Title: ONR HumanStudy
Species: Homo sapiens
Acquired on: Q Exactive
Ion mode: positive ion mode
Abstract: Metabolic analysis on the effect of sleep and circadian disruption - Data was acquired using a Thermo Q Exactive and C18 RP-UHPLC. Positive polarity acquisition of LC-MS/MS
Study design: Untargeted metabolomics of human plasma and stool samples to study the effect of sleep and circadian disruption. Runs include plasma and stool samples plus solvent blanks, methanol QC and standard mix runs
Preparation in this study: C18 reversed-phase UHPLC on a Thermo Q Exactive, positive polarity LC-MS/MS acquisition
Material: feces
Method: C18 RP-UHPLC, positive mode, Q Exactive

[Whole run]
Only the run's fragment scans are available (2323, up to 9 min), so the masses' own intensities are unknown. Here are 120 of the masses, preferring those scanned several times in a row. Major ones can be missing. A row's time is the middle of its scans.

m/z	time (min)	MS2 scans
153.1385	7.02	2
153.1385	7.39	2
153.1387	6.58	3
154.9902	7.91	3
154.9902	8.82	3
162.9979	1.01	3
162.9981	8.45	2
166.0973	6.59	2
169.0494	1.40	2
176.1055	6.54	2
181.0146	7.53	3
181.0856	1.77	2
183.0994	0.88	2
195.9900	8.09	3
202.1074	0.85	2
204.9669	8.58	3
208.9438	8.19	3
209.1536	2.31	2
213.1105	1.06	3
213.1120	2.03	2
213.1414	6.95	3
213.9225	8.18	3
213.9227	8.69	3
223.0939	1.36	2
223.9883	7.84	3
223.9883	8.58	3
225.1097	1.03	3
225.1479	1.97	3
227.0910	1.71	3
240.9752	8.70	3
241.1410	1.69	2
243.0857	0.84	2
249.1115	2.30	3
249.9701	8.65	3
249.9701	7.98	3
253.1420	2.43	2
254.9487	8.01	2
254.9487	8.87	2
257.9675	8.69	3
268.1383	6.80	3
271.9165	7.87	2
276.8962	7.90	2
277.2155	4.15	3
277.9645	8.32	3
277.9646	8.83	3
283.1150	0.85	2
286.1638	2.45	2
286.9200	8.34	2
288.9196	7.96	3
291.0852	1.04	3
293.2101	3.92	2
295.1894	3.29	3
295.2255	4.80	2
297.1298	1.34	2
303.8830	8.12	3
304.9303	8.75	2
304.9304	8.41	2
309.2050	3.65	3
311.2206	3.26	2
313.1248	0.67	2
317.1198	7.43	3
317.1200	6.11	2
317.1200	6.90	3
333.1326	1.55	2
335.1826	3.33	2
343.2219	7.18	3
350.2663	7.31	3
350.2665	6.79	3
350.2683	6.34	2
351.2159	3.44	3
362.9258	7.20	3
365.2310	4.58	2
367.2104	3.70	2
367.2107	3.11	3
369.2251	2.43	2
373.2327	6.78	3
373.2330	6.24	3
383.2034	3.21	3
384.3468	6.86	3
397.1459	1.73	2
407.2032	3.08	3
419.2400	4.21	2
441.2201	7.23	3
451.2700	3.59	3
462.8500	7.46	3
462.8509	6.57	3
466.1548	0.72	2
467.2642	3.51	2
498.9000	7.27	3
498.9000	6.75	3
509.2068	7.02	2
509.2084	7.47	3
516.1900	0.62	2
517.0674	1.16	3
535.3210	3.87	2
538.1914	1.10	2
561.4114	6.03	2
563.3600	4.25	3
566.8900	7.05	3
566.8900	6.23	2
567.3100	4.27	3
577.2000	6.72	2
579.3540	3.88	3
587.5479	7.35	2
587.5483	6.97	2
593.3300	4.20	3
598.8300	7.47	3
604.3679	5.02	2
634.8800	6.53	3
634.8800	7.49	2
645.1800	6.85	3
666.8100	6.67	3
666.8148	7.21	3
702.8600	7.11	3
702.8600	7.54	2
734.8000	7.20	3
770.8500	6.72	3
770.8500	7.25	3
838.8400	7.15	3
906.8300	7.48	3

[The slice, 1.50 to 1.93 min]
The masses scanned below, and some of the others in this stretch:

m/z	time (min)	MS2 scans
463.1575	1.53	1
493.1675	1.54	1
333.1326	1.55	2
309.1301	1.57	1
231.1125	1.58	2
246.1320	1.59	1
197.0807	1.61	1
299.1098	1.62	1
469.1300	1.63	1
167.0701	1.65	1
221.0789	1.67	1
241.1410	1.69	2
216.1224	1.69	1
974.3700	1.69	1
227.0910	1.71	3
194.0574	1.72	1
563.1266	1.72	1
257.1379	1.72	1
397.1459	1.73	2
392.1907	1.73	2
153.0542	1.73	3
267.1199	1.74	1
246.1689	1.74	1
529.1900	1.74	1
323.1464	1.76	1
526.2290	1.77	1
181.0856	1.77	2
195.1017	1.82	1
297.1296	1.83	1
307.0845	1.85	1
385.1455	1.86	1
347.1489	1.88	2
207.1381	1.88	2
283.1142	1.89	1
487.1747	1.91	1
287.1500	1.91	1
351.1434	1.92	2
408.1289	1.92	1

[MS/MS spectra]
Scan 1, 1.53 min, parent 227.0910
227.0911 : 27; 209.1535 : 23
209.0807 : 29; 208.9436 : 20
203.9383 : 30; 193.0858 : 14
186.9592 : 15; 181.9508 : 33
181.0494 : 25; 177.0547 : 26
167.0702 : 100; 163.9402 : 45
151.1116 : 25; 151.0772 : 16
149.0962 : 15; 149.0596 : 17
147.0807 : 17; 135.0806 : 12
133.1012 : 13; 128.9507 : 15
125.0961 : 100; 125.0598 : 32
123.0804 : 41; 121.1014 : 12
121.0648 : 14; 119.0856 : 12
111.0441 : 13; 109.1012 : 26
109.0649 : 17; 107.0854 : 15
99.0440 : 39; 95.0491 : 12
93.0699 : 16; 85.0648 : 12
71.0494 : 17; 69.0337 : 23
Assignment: C11H15O5+; most likely C11H14O5 as [M+H]+. No structure assigned. Estimated probability 0.95.
Peak assignments: 69.0337 = C4H5O+; 71.0494 = C4H7O+; 85.0648 = C5H9O+; 93.0699 = C7H9+; 95.0491 = C6H7O+; 99.0440 = C5H7O2+; 107.0854 = C8H11+; 109.0649 = C7H9O+; 109.1012 = C8H13+; 111.0441 = C6H7O2+; 119.0856 = C9H11+; 121.0648 = C8H9O+; 125.0598 = C7H9O2+; 135.0806 = C9H11O+ loss of C2H4O4; 147.0807 = C10H11O+ loss of CH4O4; 149.0596 = C9H9O2+ loss of C2H6O3; 149.0962 = C10H13O+ loss of CH2O4; 167.0702 = C9H11O3+ loss of C2H4O2; 177.0547 = C10H9O3+; 181.0494 = C9H9O4+ loss of C2H6O; 209.0807 = C11H13O4+ loss of H2O; 227.0911 = C11H15O5+ precursor

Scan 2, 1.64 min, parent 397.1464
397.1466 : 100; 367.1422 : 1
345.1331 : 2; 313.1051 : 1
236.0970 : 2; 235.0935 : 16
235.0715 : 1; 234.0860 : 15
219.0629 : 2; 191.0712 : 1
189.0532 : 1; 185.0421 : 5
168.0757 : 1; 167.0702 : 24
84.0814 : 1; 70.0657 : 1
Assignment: Tentatively Dihydrosyringin, COc1cc(CCCO)cc(OC)c1OC1OC(CO)C(O)C(O)C1O or a related isomer (C17H26O9, [M+Na]+). Estimated probability 0.51.
Ranked candidates for C17H26O9 [M+Na]+: Dihydrosyringin, COc1cc(CCCO)cc(OC)c1OC1OC(CO)C(O)C(O)C1O, p=0.41; not listed, p=0.59
Peak assignments: 167.0702 = C9H11O3+; 185.0421 = C6H10NaO5+; 219.0629 = C10H12NaO4+; 235.0935 = C11H16NaO4+; 397.1466 = C17H26NaO9+ precursor

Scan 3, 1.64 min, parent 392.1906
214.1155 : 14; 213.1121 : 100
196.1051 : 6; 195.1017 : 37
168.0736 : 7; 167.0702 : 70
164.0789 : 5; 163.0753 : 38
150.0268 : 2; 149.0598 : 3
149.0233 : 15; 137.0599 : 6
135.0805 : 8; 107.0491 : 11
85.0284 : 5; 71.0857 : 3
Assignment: Comes out with scan 2, and the two masses fit one molecule, C17H26O9, as [M+Na]+ there and [M+NH4]+ here. Tentatively Dihydrosyringin, COc1cc(CCCO)cc(OC)c1OC1OC(CO)C(O)C(O)C1O or a related isomer (C17H26O9, [M+NH4]+). Estimated probability 0.62.
Peak assignments: 85.0284 = C4H5O2+; 107.0491 = C7H7O+; 135.0805 = C9H11O+; 137.0599 = C8H9O2+; 149.0233 = C8H5O3+; 163.0753 = C10H11O2+; 167.0702 = C9H11O3+; 195.1017 = C11H15O3+; 213.1121 = C11H17O4+

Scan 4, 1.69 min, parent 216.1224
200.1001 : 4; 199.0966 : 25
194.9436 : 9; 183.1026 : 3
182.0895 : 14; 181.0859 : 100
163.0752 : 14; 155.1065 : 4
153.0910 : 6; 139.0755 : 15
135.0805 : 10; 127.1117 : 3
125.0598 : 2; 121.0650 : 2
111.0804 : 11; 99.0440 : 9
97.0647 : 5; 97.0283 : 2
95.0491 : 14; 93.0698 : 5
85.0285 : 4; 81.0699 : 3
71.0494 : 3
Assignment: C10H18NO4+; most likely C10H14O4 as [M+NH4]+. No structure assigned. Estimated probability 0.97.
Ranked candidates for C10H14O4 [M+NH4]+: 1-(2-methyl-5-oxooxolan-2-yl)pentane-1,4-dione, CC(=O)CCC(=O)C1(C)CCC(=O)O1, p=0.15; 5-methyl-5-[(5-oxooxolan-2-yl)methyl]oxolan-2-one, CC1(CC2CCC(=O)O2)CCC(=O)O1, p=0.03; not listed, p=0.82
Peak assignments: 93.0698 = C7H9+; 95.0491 = C6H7O+; 97.0647 = C6H9O+; 99.0440 = C5H7O2+; 111.0804 = C7H11O+; 135.0805 = C9H11O+; 139.0755 = C8H11O2+ loss of C2H7NO2; 153.0910 = C9H13O2+ loss of CH5NO2; 163.0752 = C10H11O2+ loss of 2 H2O + NH3; 181.0859 = C10H13O3+ loss of H2O + NH3; 199.0966 = C10H15O4+ loss of NH3

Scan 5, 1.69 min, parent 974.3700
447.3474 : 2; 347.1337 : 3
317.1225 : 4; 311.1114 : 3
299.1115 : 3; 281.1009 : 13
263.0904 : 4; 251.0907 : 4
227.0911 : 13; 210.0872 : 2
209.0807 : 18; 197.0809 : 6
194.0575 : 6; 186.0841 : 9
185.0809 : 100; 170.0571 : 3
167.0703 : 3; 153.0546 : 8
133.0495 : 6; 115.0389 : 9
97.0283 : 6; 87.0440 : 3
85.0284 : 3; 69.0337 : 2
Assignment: Ion formula probably C40H64NO26+. Estimated probability 0.67.
Peak assignments: 97.0283 = C5H5O2+; 115.0389 = C5H7O3+; 133.0495 = C5H9O4+; 153.0546 = C8H9O3+; 185.0809 = C9H13O4+; 197.0809 = C10H13O4+; 209.0807 = C11H13O4+; 227.0911 = C11H15O5+; 263.0904 = C14H15O5+; 281.1009 = C14H17O6+; 317.1225 = C14H21O8+

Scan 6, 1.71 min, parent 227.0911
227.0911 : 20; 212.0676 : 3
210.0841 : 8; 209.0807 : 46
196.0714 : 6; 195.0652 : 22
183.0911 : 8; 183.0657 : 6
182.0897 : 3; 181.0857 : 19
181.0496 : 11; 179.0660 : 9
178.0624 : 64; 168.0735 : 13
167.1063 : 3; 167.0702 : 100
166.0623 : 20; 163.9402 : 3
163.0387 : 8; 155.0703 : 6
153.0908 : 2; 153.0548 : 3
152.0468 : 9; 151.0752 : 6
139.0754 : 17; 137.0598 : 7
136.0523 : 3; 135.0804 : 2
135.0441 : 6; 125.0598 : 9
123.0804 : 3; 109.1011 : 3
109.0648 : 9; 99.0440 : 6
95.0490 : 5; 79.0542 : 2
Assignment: Ion formula C11H15O5+; adduct and structure open. Estimated probability 1.00.
Peak assignments: 95.0490 = C6H7O+; 99.0440 = C5H7O2+; 109.0648 = C7H9O+; 125.0598 = C7H9O2+; 135.0441 = C8H7O2+ loss of C3H8O3; 137.0598 = C8H9O2+ loss of C3H6O3; 139.0754 = C8H11O2+ loss of C3H4O3; 151.0752 = C9H11O2+ loss of C2H4O3; 155.0703 = C8H11O3+ loss of C3H4O2; 163.0387 = C9H7O3+; 167.0702 = C9H11O3+ loss of C2H4O2; 181.0496 = C9H9O4+ loss of C2H6O; 181.0857 = C10H13O3+ loss of CH2O2; 183.0657 = C9H11O4+ loss of C2H4O; 195.0652 = C10H11O4+ loss of CH4O; 209.0807 = C11H13O4+ loss of H2O; 227.0911 = C11H15O5+ precursor

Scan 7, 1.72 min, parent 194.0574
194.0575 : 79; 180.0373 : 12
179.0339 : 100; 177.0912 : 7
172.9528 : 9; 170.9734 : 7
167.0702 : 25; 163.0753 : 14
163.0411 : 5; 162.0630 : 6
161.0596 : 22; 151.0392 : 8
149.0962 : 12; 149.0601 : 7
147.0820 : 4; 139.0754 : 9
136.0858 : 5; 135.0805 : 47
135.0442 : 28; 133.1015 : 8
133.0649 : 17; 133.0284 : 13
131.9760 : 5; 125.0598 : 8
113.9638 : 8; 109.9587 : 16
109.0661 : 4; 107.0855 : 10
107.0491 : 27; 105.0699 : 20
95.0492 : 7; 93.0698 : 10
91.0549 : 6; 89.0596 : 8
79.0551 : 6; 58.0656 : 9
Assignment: Reads as calcium adduct ion (CaC5H13N3ONa+). Estimated probability 0.57.

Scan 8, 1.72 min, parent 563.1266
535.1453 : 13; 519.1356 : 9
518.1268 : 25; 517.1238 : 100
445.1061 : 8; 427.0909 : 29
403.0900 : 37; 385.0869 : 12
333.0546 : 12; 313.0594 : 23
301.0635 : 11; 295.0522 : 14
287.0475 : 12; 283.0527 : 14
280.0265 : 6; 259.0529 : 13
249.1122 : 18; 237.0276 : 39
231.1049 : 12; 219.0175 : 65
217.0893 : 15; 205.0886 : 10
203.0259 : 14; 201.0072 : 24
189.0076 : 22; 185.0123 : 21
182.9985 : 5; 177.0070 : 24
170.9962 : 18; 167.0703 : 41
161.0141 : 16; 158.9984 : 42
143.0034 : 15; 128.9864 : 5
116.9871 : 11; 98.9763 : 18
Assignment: Neutral losses: CH2O2 to 517.1238. Candidate ion formulas, none certain: C19H33O15P2+, score 0.15.

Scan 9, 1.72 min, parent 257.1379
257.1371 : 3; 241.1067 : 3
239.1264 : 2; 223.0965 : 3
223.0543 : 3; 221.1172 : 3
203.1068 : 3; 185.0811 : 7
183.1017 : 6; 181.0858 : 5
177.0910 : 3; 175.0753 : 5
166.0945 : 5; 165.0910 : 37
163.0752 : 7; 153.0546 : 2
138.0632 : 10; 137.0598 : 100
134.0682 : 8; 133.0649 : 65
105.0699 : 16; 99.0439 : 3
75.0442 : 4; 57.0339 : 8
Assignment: Tentatively 2-[4-(3-Hydroxypropyl)-2-methoxyphenoxy]-1,3-propanediol, COc1cc(CCCO)ccc1OC(CO)CO (C13H20O5, [M+H]+). Estimated probability 0.63.
Ranked candidates for C13H20O5 [M+H]+: 2-[4-(3-Hydroxypropyl)-2-methoxyphenoxy]-1,3-propanediol, COc1cc(CCCO)ccc1OC(CO)CO, p=0.63; not listed, p=0.37
Peak assignments: 57.0339 = C3H5O+; 75.0442 = C3H7O2+; 105.0699 = C8H9+; 133.0649 = C9H9O+; 137.0598 = C8H9O2+; 163.0752 = C10H11O2+; 165.0910 = C10H13O2+ loss of C3H8O3; 175.0753 = C11H11O2+; 181.0858 = C10H13O3+ loss of C3H8O2; 183.1017 = C10H15O3+ loss of C3H6O2; 185.0811 = C9H13O4+ loss of C4H8O; 257.1371 = C13H21O5+ precursor

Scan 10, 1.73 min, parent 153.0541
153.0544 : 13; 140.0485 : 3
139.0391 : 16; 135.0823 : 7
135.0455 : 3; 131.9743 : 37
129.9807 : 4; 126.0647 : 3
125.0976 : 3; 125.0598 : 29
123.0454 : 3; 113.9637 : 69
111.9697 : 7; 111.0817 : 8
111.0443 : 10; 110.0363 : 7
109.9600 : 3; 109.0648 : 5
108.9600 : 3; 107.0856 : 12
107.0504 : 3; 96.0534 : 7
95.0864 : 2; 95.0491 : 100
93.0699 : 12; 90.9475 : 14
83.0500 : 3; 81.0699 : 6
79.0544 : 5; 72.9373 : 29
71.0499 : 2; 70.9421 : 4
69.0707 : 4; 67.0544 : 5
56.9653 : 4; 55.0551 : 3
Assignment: Ion formula C8H9O3+; adduct and structure open. May be an in-source fragment. Estimated probability 1.00.
Peak assignments: 67.0544 = C5H7+ loss of C3H2O3; 79.0544 = C6H7+ loss of C2H2O3; 81.0699 = C6H9+ loss of C2O3; 95.0491 = C6H7O+ loss of C2H2O2; 109.0648 = C7H9O+ loss of CO2; 111.0443 = C6H7O2+ loss of C2H2O; 125.0598 = C7H9O2+ loss of CO; 139.0391 = C7H7O3+ loss of CH2; 153.0544 = C8H9O3+ precursor

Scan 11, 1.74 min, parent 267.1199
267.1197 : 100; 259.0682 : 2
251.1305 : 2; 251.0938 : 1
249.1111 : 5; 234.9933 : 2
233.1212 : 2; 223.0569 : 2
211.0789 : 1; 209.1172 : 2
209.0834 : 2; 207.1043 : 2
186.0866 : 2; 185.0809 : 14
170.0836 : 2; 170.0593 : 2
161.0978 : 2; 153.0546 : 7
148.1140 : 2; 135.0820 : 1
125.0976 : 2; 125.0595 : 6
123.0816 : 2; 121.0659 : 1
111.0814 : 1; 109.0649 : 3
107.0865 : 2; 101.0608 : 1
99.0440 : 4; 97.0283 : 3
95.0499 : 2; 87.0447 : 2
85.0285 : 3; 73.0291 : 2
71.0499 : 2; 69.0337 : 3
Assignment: C12H20NaO5+; most likely C12H20O5 as [M+Na]+. No structure assigned. A better scan would help confirm this. Estimated probability 0.89.
Peak assignments: 69.0337 = C4H5O+; 71.0499 = C4H7O+; 73.0291 = C3H5O2+; 85.0285 = C4H5O2+; 87.0447 = C4H7O2+; 95.0499 = C6H7O+; 97.0283 = C5H5O2+; 99.0440 = C5H7O2+; 101.0608 = C5H9O2+; 107.0865 = C8H11+; 109.0649 = C7H9O+; 111.0814 = C7H11O+; 121.0659 = C8H9O+; 125.0595 = C7H9O2+; 153.0546 = C8H9O3+; 185.0809 = C9H13O4+ loss of C3H7NaO; 209.1172 = C12H17O3+; 223.0569 = C9H12NaO5+ loss of C3H8; 249.1111 = C12H18NaO4+ loss of H2O; 267.1197 = C12H20NaO5+ precursor

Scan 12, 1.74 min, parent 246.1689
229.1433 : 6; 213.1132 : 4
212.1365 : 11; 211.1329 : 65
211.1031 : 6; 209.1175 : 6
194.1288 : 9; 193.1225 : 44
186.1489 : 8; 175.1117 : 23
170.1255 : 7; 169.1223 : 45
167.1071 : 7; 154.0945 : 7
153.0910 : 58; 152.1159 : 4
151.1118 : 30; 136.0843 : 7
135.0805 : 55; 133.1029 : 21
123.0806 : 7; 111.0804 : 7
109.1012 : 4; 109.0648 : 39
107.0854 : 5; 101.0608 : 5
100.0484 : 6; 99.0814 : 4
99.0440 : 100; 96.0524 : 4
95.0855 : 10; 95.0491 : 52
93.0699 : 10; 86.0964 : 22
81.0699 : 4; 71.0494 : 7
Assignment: Ion formula C12H24NO4+; adduct and structure open. Estimated probability 1.00.
Peak assignments: 71.0494 = C4H7O+; 81.0699 = C6H9+; 93.0699 = C7H9+; 95.0491 = C6H7O+; 95.0855 = C7H11+; 99.0440 = C5H7O2+; 101.0608 = C5H9O2+; 107.0854 = C8H11+; 109.0648 = C7H9O+; 111.0804 = C7H11O+; 135.0805 = C9H11O+; 151.1118 = C10H15O+; 153.0910 = C9H13O2+; 167.1071 = C10H15O2+; 169.1223 = C10H17O2+ loss of C2H7NO2; 175.1117 = C12H15O+; 186.1489 = C10H20NO2+ loss of C2H4O2; 193.1225 = C12H17O2+ loss of 2 H2O + NH3; 211.1329 = C12H19O3+ loss of H2O + NH3; 229.1433 = C12H21O4+ loss of NH3

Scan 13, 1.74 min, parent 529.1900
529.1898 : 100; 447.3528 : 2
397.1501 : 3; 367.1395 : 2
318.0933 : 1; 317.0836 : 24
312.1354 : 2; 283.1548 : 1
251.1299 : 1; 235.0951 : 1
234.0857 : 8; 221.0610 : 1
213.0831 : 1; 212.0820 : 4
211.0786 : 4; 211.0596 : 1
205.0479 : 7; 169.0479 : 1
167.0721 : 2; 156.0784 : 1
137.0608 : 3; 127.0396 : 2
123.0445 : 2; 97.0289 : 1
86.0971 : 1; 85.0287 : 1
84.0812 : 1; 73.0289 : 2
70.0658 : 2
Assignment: C22H34NaO13+; most likely C22H34O13 as [M+Na]+. No structure assigned. A better scan would help confirm this. Estimated probability 0.90.
Peak assignments: 73.0289 = C3H5O2+; 85.0287 = C4H5O2+; 97.0289 = C5H5O2+; 123.0445 = C7H7O2+; 127.0396 = C6H7O3+; 137.0608 = C8H9O2+; 251.1299 = C14H19O4+; 283.1548 = C15H23O5+; 529.1898 = C22H34NaO13+ precursor

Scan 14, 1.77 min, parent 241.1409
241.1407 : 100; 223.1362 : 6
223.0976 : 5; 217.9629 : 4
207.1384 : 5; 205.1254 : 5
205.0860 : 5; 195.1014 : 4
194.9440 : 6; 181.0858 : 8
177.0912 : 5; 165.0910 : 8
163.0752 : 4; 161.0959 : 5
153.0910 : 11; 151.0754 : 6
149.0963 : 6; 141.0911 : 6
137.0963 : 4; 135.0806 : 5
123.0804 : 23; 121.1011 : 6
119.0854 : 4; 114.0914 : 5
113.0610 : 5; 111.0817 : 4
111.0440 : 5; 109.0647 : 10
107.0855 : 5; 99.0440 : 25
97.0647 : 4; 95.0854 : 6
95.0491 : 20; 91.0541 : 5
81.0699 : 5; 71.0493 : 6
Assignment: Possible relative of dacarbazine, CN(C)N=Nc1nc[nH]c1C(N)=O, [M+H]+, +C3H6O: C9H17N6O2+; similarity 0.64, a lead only.

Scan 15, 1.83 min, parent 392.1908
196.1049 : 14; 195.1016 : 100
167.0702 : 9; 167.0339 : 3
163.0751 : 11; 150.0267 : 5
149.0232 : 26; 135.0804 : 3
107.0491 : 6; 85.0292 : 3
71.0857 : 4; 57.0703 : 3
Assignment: Elutes with scan 2, and the two masses fit one molecule, C17H26O9, as [M+Na]+ there and [M+NH4]+ here. So this ion is probably C17H30NO9+.
Ranked candidates for C17H26O9 [M+NH4]+: CCC(O)c1cc(OC)c(OC2OC(CO)C(O)C(O)C2O)c(OC)c1, p=0.26; not listed, p=0.74
Peak assignments: 107.0491 = C7H7O+; 149.0232 = C8H5O3+; 163.0751 = C10H11O2+; 167.0702 = C9H11O3+; 195.1016 = C11H15O3+

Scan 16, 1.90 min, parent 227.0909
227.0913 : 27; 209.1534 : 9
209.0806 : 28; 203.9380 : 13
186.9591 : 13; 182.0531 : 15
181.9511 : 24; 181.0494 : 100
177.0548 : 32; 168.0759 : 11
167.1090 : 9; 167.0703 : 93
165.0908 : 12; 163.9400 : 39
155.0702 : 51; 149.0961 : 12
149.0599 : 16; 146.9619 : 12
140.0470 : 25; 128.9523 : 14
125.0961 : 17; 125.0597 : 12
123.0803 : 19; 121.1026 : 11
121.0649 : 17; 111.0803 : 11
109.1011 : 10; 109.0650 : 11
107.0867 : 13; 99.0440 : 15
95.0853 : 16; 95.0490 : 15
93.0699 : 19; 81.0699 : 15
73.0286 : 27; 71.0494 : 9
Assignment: C11H15O5+; most likely C11H14O5 as [M+H]+. No structure assigned. Estimated probability 0.95.
Ranked candidates for C11H14O5 [M+H]+: COc1cc(C(=O)CCO)cc(OC)c1O, p=0.19; not listed, p=0.81
Peak assignments: 71.0494 = C4H7O+; 73.0286 = C3H5O2+; 81.0699 = C6H9+; 93.0699 = C7H9+; 95.0490 = C6H7O+; 95.0853 = C7H11+; 99.0440 = C5H7O2+; 107.0867 = C8H11+; 109.0650 = C7H9O+; 109.1011 = C8H13+; 111.0803 = C7H11O+; 121.0649 = C8H9O+; 125.0597 = C7H9O2+; 149.0599 = C9H9O2+ loss of C2H6O3; 149.0961 = C10H13O+ loss of CH2O4; 155.0702 = C8H11O3+ loss of C3H4O2; 165.0908 = C10H13O2+ loss of CH2O3; 167.0703 = C9H11O3+ loss of C2H4O2; 177.0548 = C10H9O3+; 181.0494 = C9H9O4+ loss of C2H6O; 209.0806 = C11H13O4+ loss of H2O; 227.0913 = C11H15O5+ precursor

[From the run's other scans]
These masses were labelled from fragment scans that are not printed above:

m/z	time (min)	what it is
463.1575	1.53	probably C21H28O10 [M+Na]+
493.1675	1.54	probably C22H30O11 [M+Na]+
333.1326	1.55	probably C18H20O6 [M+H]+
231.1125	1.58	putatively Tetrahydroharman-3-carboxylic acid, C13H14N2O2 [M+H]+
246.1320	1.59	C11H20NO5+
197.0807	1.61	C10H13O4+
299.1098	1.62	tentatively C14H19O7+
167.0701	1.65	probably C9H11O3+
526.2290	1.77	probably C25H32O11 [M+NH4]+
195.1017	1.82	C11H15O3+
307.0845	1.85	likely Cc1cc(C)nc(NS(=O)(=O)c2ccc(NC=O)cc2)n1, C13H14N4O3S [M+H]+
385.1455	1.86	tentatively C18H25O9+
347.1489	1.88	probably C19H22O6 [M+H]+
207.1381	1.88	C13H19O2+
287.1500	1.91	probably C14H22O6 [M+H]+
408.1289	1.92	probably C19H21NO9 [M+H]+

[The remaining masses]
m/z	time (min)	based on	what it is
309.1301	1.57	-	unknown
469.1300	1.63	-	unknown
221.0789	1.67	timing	probably [M+Na]+ of the molecule that gives 216.1224 (C10H14O4)
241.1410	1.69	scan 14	unknown
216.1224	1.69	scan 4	probably C10H14O4 [M+NH4]+
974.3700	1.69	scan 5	tentatively C40H64NO26+
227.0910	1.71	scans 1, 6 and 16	probably C11H14O5 [M+H]+
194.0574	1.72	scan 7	probably a calcium adduct ion
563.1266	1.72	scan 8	unknown
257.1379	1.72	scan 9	tentatively 2-[4-(3-Hydroxypropyl)-2-methoxyphenoxy]-1,3-propanediol, C13H20O5 [M+H]+
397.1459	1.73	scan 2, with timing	probably [M+Na]+ of the molecule that gives 392.1907 (tentatively Dihydrosyringin or an isomer)
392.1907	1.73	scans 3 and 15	tentatively Dihydrosyringin or an isomer, C17H26O9 [M+NH4]+
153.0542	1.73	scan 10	C8H9O3+
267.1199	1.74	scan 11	probably C12H20O5 [M+Na]+
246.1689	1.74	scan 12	C12H24NO4+
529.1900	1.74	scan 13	probably C22H34O13 [M+Na]+
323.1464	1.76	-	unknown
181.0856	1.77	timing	probably [M+H-H2O]+ of the molecule that gives 216.1224 (C10H14O4)
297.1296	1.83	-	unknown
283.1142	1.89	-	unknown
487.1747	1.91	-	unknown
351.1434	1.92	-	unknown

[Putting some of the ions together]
- At 1.69 min, 3 masses probably come from one molecule, C10H14O4: 216.1224 [M+NH4]+, 221.0789 [M+Na]+ and 181.0856 [M+H-H2O]+.
- At 1.73 min, 2 masses probably come from one molecule, tentatively Dihydrosyringin or an isomer (C17H26O9): 392.1907 [M+NH4]+ and 397.1459 [M+Na]+.